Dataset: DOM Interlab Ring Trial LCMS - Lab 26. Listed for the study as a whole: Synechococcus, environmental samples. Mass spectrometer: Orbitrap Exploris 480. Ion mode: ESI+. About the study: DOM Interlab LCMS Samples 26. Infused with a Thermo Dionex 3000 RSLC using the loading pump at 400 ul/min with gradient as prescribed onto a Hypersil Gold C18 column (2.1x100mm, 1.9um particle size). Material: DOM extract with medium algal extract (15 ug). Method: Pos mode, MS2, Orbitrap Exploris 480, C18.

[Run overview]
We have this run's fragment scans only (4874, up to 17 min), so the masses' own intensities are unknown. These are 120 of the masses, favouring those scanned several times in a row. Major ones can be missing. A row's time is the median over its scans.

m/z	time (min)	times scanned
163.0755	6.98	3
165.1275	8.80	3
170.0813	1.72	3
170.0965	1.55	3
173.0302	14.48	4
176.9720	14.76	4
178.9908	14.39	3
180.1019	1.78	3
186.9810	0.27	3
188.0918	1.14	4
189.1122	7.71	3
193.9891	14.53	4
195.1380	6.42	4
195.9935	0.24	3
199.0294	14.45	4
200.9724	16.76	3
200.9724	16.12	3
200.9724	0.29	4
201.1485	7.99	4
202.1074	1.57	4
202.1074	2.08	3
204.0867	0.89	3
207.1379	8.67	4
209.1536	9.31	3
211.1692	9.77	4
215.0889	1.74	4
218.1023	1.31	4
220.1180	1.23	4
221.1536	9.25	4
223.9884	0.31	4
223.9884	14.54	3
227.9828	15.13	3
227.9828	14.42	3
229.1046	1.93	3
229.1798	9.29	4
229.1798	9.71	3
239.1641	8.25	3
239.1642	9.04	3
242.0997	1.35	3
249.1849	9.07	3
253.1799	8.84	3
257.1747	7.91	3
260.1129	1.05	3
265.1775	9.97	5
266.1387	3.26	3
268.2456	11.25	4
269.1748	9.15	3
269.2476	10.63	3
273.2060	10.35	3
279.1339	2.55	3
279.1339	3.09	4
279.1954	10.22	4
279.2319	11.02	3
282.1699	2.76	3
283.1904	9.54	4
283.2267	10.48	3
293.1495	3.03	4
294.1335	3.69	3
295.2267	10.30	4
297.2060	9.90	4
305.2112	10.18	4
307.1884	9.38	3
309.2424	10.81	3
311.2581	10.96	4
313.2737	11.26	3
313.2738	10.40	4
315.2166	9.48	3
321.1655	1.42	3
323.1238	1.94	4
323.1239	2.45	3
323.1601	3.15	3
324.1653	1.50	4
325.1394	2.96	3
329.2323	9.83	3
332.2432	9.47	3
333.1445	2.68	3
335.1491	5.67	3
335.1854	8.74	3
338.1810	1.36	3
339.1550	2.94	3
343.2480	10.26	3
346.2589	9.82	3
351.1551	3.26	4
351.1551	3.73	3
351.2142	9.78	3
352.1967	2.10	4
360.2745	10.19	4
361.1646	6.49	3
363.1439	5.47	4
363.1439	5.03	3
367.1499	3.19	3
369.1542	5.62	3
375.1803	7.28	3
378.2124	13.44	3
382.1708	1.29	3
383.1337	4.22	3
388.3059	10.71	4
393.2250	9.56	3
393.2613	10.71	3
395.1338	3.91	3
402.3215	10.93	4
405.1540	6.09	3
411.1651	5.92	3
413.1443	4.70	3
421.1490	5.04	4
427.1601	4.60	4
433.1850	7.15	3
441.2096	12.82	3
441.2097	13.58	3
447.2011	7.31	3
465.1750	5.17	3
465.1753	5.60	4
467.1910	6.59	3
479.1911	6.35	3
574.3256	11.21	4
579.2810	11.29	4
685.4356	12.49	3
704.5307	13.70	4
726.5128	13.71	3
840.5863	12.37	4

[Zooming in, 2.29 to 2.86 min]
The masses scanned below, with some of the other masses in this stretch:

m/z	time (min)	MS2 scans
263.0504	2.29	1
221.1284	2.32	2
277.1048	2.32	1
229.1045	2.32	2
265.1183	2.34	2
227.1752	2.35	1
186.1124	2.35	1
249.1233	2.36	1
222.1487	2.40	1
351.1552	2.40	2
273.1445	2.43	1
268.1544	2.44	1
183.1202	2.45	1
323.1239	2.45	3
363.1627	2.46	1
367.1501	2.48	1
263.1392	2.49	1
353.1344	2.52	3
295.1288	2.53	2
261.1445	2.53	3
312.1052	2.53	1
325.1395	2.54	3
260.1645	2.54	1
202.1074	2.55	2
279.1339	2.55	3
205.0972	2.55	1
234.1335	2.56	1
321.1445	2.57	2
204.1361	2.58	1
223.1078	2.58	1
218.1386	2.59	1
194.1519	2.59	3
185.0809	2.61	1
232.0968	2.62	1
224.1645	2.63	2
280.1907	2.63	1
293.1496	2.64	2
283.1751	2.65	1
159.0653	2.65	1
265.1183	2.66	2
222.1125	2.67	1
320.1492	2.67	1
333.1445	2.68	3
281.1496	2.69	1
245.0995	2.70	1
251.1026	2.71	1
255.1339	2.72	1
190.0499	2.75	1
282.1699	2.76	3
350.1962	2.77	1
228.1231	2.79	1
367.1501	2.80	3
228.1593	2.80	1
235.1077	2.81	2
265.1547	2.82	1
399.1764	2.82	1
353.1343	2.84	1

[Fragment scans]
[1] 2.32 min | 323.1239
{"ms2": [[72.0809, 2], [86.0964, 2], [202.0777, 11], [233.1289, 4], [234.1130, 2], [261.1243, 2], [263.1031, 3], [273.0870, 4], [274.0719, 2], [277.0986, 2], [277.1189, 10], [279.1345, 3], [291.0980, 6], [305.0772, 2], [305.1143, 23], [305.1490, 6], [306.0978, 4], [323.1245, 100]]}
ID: Ion formula probably C15H19N2O6+.

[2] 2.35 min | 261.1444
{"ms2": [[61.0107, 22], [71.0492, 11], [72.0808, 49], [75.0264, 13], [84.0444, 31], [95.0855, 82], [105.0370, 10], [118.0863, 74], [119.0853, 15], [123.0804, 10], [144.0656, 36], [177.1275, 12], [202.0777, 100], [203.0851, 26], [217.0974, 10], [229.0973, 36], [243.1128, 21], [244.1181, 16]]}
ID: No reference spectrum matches. No confident formula. Precursor loses NH3 to 244.1181. Low-mass fragments fit 144.0656 C6H10NO3+, 123.0804 C8H11O+, 119.0853 C9H11+, 118.0863 C5H12NO2+, 95.0855 C7H11+, 84.0444 C4H6NO+, 72.0808 C4H10N+, 71.0492 C4H7O+.

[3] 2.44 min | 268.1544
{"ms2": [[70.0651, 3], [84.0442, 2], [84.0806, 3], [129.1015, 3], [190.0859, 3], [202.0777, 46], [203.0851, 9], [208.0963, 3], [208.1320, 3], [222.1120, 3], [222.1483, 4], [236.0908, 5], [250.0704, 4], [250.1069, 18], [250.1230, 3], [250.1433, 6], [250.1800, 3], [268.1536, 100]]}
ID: Ion formula probably C14H22NO4+. Another ion of the same compound would help confirm this.

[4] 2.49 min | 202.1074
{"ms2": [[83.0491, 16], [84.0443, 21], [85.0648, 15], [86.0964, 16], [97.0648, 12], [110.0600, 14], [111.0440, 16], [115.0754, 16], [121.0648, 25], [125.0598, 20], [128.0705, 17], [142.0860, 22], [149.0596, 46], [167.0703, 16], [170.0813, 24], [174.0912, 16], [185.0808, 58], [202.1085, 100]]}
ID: The ion is C9H16NO4+.
Peaks:
- m/z 202.1085 C9H16NO4+ precursor
- m/z 185.0808 C9H13O4+
- m/z 170.0813 C8H12NO3+
- m/z 167.0703 C9H11O3+
- m/z 149.0596 C9H9O2+
- m/z 142.0860 C7H12NO2+
- m/z 128.0705 C6H10NO2+
- m/z 125.0598 C7H9O2+
- m/z 121.0648 C8H9O+
- m/z 115.0754 C6H11O2+
- m/z 111.0440 C6H7O2+
- m/z 110.0600 C6H8NO+
- m/z 97.0648 C6H9O+
- m/z 86.0964 C5H12N+
- m/z 85.0648 C5H9O+
- m/z 84.0443 C4H6NO+
- m/z 83.0491 C5H7O+

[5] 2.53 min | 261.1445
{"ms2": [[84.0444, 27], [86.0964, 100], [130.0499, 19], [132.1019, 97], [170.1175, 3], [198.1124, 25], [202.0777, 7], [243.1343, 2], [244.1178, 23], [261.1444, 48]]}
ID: gamma-Glutamylleucine, C11H20N2O5, [M+H]+, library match (level 2). SMILES CC(C)CC(N=C(O)CCC(N)C(=O)O)C(=O)O A positional isomer or stereoisomer could give the same spectrum.
Peaks:
- m/z 261.1444 C11H21N2O5+ precursor
- m/z 244.1178 C11H18NO5+
- m/z 243.1343 C11H19N2O4+
- m/z 198.1124 C10H16NO3+
- m/z 170.1175 C9H16NO2+
- m/z 132.1019 C6H14NO2+
- m/z 130.0499 C5H8NO3+
- m/z 86.0964 C5H12N+
- m/z 84.0444 C4H6NO+

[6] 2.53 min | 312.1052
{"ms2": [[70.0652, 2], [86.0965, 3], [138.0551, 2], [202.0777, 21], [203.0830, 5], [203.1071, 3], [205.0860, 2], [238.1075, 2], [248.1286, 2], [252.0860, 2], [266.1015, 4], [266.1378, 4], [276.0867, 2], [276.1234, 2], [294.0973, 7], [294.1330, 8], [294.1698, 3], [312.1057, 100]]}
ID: Ion formula probably C12H19NNaO7+. Another ion of the same compound would help confirm this.

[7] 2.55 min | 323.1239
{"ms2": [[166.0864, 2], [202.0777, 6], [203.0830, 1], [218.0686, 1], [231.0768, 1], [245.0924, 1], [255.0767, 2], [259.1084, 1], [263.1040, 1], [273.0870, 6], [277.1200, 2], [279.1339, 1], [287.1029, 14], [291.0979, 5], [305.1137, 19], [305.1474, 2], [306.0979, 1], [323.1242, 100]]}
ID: Likely formula C15H18N2O6 ([M+H]+, ion C15H19N2O6+).
Peaks:
- m/z 323.1242 C15H19N2O6+ precursor
- m/z 306.0979 C15H16NO6+
- m/z 305.1137 C15H17N2O5+
- m/z 291.0979 C14H15N2O5+
- m/z 287.1029 C15H15N2O4+
- m/z 279.1339 C14H19N2O4+
- m/z 273.0870 C14H13N2O4+
- m/z 259.1084 C14H15N2O3+
- m/z 255.0767 C14H11N2O3+
- m/z 245.0924 C13H13N2O3+
- m/z 231.0768 C12H11N2O3+
- m/z 166.0864 C9H12NO2+

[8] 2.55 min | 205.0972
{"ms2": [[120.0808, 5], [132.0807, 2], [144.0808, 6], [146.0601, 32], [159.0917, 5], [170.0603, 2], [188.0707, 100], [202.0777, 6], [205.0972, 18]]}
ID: Tryptophan, C11H12N2O2, [M+H]+, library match (level 2). SMILES C(c1c[nH]c2ccccc12)C(N)C(=O)O Alternative with the same formula: O=C(O)CNCc1c[nH]c2ccccc12.
Peaks:
- m/z 205.0972 C11H13N2O2+ precursor
- m/z 188.0707 C11H10NO2+
- m/z 170.0603 C11H8NO+
- m/z 159.0917 C10H11N2+
- m/z 146.0601 C9H8NO+
- m/z 144.0808 C10H10N+
- m/z 132.0807 C9H10N+

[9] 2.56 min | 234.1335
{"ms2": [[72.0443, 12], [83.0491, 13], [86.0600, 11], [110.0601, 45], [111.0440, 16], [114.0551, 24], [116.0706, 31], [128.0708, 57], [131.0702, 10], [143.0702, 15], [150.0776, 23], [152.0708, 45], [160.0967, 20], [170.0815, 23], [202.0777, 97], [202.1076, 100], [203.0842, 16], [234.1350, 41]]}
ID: Likely formula C10H19NO5 ([M+H]+, ion C10H20NO5+).
Peaks:
- m/z 234.1350 C10H20NO5+ precursor
- m/z 202.1076 C9H16NO4+
- m/z 170.0815 C8H12NO3+
- m/z 160.0967 C7H14NO3+
- m/z 152.0708 C8H10NO2+
- m/z 143.0702 C7H11O3+
- m/z 131.0702 C6H11O3+
- m/z 128.0708 C6H10NO2+
- m/z 116.0706 C5H10NO2+
- m/z 114.0551 C5H8NO2+
- m/z 111.0440 C6H7O2+
- m/z 110.0601 C6H8NO+
- m/z 86.0600 C4H8NO+
- m/z 83.0491 C5H7O+
- m/z 72.0443 C3H6NO+

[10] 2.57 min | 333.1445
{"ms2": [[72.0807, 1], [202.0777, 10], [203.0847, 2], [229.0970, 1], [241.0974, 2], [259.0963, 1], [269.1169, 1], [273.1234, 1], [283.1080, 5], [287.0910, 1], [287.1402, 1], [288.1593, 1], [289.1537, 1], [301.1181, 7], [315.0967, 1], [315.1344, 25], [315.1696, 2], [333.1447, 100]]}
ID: Ion formula probably C17H21N2O5+.
Peaks:
- m/z 333.1447 C17H21N2O5+ precursor
- m/z 315.1344 C17H19N2O4+
- m/z 301.1181 C16H17N2O4+
- m/z 287.0910 C16H15O5+
- m/z 283.1080 C16H15N2O3+
- m/z 273.1234 C15H17N2O3+
- m/z 241.0974 C14H13N2O2+
- m/z 229.0970 C13H13N2O2+
- m/z 72.0807 C4H10N+

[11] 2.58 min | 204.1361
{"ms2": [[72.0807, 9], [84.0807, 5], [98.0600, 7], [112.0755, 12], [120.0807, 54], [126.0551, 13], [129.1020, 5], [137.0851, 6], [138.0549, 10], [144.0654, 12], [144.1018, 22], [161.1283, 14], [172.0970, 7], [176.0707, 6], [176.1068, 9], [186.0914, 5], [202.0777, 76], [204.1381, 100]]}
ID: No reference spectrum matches. No confident formula. Low-mass fragments fit 172.0970 C8H14NO3+, 161.1283 C7H17N2O2+, 144.1018 C7H14NO2+, 144.0654 C6H10NO3+, 112.0755 C6H10NO+, 98.0600 C5H8NO+, 84.0807 C5H10N+, 72.0807 C4H10N+.

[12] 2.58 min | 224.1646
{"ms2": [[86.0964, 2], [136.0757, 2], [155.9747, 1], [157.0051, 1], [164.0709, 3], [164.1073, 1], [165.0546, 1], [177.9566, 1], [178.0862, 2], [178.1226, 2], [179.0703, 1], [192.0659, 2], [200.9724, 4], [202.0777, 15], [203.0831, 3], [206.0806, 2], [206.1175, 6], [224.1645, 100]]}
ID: Ion formula probably C13H22NO2+. This spectrum alone may not be enough to confirm it.

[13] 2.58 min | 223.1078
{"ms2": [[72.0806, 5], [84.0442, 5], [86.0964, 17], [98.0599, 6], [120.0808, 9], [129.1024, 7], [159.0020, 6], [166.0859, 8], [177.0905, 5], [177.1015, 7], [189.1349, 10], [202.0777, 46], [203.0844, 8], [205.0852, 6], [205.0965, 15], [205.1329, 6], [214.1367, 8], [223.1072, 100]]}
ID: The ion is C11H15N2O3+.

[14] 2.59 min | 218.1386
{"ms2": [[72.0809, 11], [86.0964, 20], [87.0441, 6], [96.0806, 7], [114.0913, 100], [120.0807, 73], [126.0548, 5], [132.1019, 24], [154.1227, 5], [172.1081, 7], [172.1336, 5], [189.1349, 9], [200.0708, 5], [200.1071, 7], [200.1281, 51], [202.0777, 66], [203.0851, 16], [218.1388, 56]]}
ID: The ion is C10H20NO4+.
Peaks:
- m/z 218.1388 C10H20NO4+ precursor
- m/z 200.1281 C10H18NO3+
- m/z 172.1336 C9H18NO2+
- m/z 154.1227 C9H16NO+
- m/z 132.1019 C6H14NO2+
- m/z 120.0807 C8H10N+
- m/z 114.0913 C6H12NO+
- m/z 96.0806 C6H10N+
- m/z 87.0441 C4H7O2+
- m/z 86.0964 C5H12N+
- m/z 72.0809 C4H10N+

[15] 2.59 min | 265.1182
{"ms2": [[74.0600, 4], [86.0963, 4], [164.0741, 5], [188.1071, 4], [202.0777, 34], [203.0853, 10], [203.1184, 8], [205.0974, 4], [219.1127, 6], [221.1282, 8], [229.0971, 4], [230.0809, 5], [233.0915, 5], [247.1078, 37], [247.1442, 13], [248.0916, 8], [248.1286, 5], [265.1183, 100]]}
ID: Ion formula probably C13H17N2O4+.
Peaks:
- m/z 265.1183 C13H17N2O4+ precursor
- m/z 248.0916 C13H14NO4+
- m/z 247.1078 C13H15N2O3+
- m/z 233.0915 C12H13N2O3+
- m/z 230.0809 C13H12NO3+
- m/z 229.0971 C13H13N2O2+
- m/z 221.1282 C12H17N2O2+
- m/z 219.1127 C12H15N2O2+
- m/z 205.0974 C11H13N2O2+
- m/z 203.1184 C12H15N2O+
- m/z 188.1071 C12H14NO+
- m/z 86.0963 C5H12N+
- m/z 74.0600 C3H8NO+

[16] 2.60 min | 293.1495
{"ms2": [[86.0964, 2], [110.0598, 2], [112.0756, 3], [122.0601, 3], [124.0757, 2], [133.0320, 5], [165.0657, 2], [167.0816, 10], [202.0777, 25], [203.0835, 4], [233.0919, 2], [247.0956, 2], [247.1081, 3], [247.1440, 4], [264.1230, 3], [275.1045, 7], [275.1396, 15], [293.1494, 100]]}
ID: Ion formula probably C15H21N2O4+.
Peaks:
- m/z 293.1494 C15H21N2O4+ precursor
- m/z 275.1396 C15H19N2O3+
- m/z 264.1230 C14H18NO4+
- m/z 247.1440 C14H19N2O2+
- m/z 247.1081 C13H15N2O3+
- m/z 247.0956 C14H15O4+
- m/z 233.0919 C12H13N2O3+
- m/z 167.0816 C8H11N2O2+
- m/z 165.0657 C8H9N2O2+
- m/z 124.0757 C7H10NO+
- m/z 122.0601 C7H8NO+
- m/z 112.0756 C6H10NO+
- m/z 110.0598 C6H8NO+
- m/z 86.0964 C5H12N+

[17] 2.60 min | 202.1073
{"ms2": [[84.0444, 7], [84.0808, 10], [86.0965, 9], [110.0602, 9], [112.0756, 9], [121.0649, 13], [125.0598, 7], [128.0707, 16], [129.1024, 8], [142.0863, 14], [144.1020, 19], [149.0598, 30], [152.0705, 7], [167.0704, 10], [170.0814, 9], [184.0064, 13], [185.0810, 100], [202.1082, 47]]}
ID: The ion is C9H16NO4+. May be an in-source fragment.
Peaks:
- m/z 202.1082 C9H16NO4+ precursor
- m/z 185.0810 C9H13O4+
- m/z 170.0814 C8H12NO3+
- m/z 167.0704 C9H11O3+
- m/z 152.0705 C8H10NO2+
- m/z 149.0598 C9H9O2+
- m/z 144.1020 C7H14NO2+
- m/z 142.0863 C7H12NO2+
- m/z 128.0707 C6H10NO2+
- m/z 125.0598 C7H9O2+
- m/z 121.0649 C8H9O+
- m/z 112.0756 C6H10NO+
- m/z 110.0602 C6H8NO+
- m/z 86.0965 C5H12N+
- m/z 84.0808 C5H10N+
- m/z 84.0444 C4H6NO+

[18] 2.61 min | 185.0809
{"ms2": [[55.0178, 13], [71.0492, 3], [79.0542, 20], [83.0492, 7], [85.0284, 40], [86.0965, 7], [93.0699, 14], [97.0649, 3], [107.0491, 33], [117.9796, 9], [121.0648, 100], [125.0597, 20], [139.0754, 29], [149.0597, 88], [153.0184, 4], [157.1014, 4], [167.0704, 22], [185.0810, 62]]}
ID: The ion is C9H13O4+.
Peaks:
- m/z 185.0810 C9H13O4+ precursor
- m/z 167.0704 C9H11O3+
- m/z 149.0597 C9H9O2+
- m/z 139.0754 C8H11O2+
- m/z 125.0597 C7H9O2+
- m/z 121.0648 C8H9O+
- m/z 107.0491 C7H7O+
- m/z 93.0699 C7H9+
- m/z 85.0284 C4H5O2+
- m/z 83.0492 C5H7O+
- m/z 79.0542 C6H7+
- m/z 55.0178 C3H3O+

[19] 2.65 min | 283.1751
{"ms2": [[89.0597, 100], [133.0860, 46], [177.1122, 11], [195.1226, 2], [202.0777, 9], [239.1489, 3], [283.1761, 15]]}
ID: Hexaethylene glycol, C12H26O7, [M+H]+, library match (level 2). SMILES OCCOCCOCCOCCOCCOCCO.
Peaks:
- m/z 283.1761 C12H27O7+ precursor
- m/z 239.1489 C10H23O6+
- m/z 195.1226 C8H19O5+
- m/z 177.1122 C8H17O4+
- m/z 133.0860 C6H13O3+
- m/z 89.0597 C4H9O2+

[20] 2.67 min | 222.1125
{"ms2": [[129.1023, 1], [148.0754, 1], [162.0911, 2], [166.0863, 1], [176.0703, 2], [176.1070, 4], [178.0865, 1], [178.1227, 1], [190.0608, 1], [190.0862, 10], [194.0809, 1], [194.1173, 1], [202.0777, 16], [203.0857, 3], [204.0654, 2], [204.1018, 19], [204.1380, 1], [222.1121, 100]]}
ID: The ion is C12H16NO3+.
Peaks:
- m/z 222.1121 C12H16NO3+ precursor
- m/z 204.1018 C12H14NO2+
- m/z 194.1173 C11H16NO2+
- m/z 194.0809 C10H12NO3+
- m/z 190.0862 C11H12NO2+
- m/z 178.1227 C11H16NO+
- m/z 176.1070 C11H14NO+
- m/z 176.0703 C10H10NO2+
- m/z 166.0863 C9H12NO2+
- m/z 162.0911 C10H12NO+
- m/z 148.0754 C9H10NO+

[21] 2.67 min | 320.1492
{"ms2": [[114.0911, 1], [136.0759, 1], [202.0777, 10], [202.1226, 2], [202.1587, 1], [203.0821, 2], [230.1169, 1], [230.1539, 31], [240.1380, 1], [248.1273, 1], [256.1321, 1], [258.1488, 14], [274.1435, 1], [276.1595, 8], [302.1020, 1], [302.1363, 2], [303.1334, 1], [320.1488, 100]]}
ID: Likely formula C17H21NO5 ([M+H]+, ion C17H22NO5+).
Peaks:
- m/z 320.1488 C17H22NO5+ precursor
- m/z 276.1595 C16H22NO3+
- m/z 258.1488 C16H20NO2+
- m/z 230.1539 C15H20NO+
- m/z 202.1226 C13H16NO+

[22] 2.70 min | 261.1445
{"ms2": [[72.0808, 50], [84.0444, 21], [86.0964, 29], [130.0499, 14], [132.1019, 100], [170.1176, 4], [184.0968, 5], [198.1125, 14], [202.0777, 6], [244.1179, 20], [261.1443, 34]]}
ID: Level 3: C11H20N2O5 | [M+H]+ | gamma-Glutamylleucine or isomer | CC(C)CC(N=C(O)CCC(N)C(=O)O)C(=O)O.
Peaks:
- m/z 261.1443 C11H21N2O5+ precursor
- m/z 244.1179 C11H18NO5+
- m/z 198.1125 C10H16NO3+
- m/z 170.1176 C9H16NO2+
- m/z 132.1019 C6H14NO2+
- m/z 130.0499 C5H8NO3+
- m/z 86.0964 C5H12N+
- m/z 84.0444 C4H6NO+

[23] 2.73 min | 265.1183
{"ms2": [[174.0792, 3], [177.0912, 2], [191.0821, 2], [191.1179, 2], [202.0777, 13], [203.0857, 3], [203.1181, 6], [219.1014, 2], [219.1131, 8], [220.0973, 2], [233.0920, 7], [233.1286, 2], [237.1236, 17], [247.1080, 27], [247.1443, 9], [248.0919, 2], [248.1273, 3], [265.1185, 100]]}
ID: The ion is C13H17N2O4+. May be an in-source fragment.
Peaks:
- m/z 265.1185 C13H17N2O4+ precursor
- m/z 248.0919 C13H14NO4+
- m/z 247.1080 C13H15N2O3+
- m/z 237.1236 C12H17N2O3+
- m/z 233.0920 C12H13N2O3+
- m/z 220.0973 C12H14NO3+
- m/z 219.1131 C12H15N2O2+
- m/z 203.1181 C12H15N2O+
- m/z 191.1179 C11H15N2O+
- m/z 191.0821 C10H11N2O2+
- m/z 177.0912 C11H13O2+

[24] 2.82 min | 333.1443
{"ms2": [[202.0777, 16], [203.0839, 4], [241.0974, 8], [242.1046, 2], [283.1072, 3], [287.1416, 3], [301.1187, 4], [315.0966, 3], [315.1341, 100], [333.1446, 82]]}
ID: Likely formula C17H20N2O5 ([M+H]+, ion C17H21N2O5+).
Peaks:
- m/z 333.1446 C17H21N2O5+ precursor
- m/z 315.1341 C17H19N2O4+
- m/z 301.1187 C16H17N2O4+
- m/z 241.0974 C14H13N2O2+

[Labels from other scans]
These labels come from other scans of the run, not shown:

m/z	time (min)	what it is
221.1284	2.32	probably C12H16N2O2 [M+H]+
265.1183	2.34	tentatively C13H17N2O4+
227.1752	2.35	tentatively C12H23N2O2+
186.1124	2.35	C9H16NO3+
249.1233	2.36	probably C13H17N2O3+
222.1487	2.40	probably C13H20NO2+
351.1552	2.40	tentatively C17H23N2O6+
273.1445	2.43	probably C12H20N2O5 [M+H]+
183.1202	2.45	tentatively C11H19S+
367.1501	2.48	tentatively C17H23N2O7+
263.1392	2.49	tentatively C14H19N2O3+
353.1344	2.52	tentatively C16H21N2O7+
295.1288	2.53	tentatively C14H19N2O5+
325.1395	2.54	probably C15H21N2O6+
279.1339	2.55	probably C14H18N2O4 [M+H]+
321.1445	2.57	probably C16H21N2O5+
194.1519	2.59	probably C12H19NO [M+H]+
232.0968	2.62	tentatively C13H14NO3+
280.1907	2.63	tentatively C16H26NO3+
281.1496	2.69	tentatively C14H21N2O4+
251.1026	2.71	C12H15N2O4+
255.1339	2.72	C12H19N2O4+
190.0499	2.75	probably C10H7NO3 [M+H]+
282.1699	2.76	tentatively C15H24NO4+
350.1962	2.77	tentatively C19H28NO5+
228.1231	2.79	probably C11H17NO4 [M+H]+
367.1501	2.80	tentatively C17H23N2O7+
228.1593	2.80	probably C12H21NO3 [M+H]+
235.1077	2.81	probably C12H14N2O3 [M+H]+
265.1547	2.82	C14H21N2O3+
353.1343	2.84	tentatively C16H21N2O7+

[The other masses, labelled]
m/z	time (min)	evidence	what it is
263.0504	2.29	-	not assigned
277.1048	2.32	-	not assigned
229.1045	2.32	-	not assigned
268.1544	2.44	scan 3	tentatively C14H22NO4+
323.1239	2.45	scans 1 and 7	probably C15H18N2O6 [M+H]+
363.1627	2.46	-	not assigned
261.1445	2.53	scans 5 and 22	putatively gamma-Glutamylleucine or an isomer, C11H20N2O5 [M+H]+
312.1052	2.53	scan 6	tentatively C12H19NNaO7+
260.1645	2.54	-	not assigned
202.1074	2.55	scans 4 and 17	C9H16NO4+
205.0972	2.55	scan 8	putatively Tryptophan or an isomer, C11H12N2O2 [M+H]+
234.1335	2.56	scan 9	probably C10H19NO5 [M+H]+
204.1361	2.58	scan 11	not assigned
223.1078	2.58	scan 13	probably C11H15N2O3+
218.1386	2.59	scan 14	C10H20NO4+
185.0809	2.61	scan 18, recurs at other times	C9H13O4+ (perhaps background, or a peak's tail)
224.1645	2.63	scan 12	tentatively C13H22NO2+
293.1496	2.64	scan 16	tentatively C15H21N2O4+
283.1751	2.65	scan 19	putatively Hexaethylene glycol, C12H26O7 [M+H]+, usually a lab contaminant
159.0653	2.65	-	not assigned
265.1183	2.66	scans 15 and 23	tentatively C13H17N2O4+
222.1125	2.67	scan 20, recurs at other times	C12H16NO3+ (perhaps background, or a peak's tail)
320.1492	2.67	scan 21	probably C17H21NO5 [M+H]+
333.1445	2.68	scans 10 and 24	probably C17H20N2O5 [M+H]+
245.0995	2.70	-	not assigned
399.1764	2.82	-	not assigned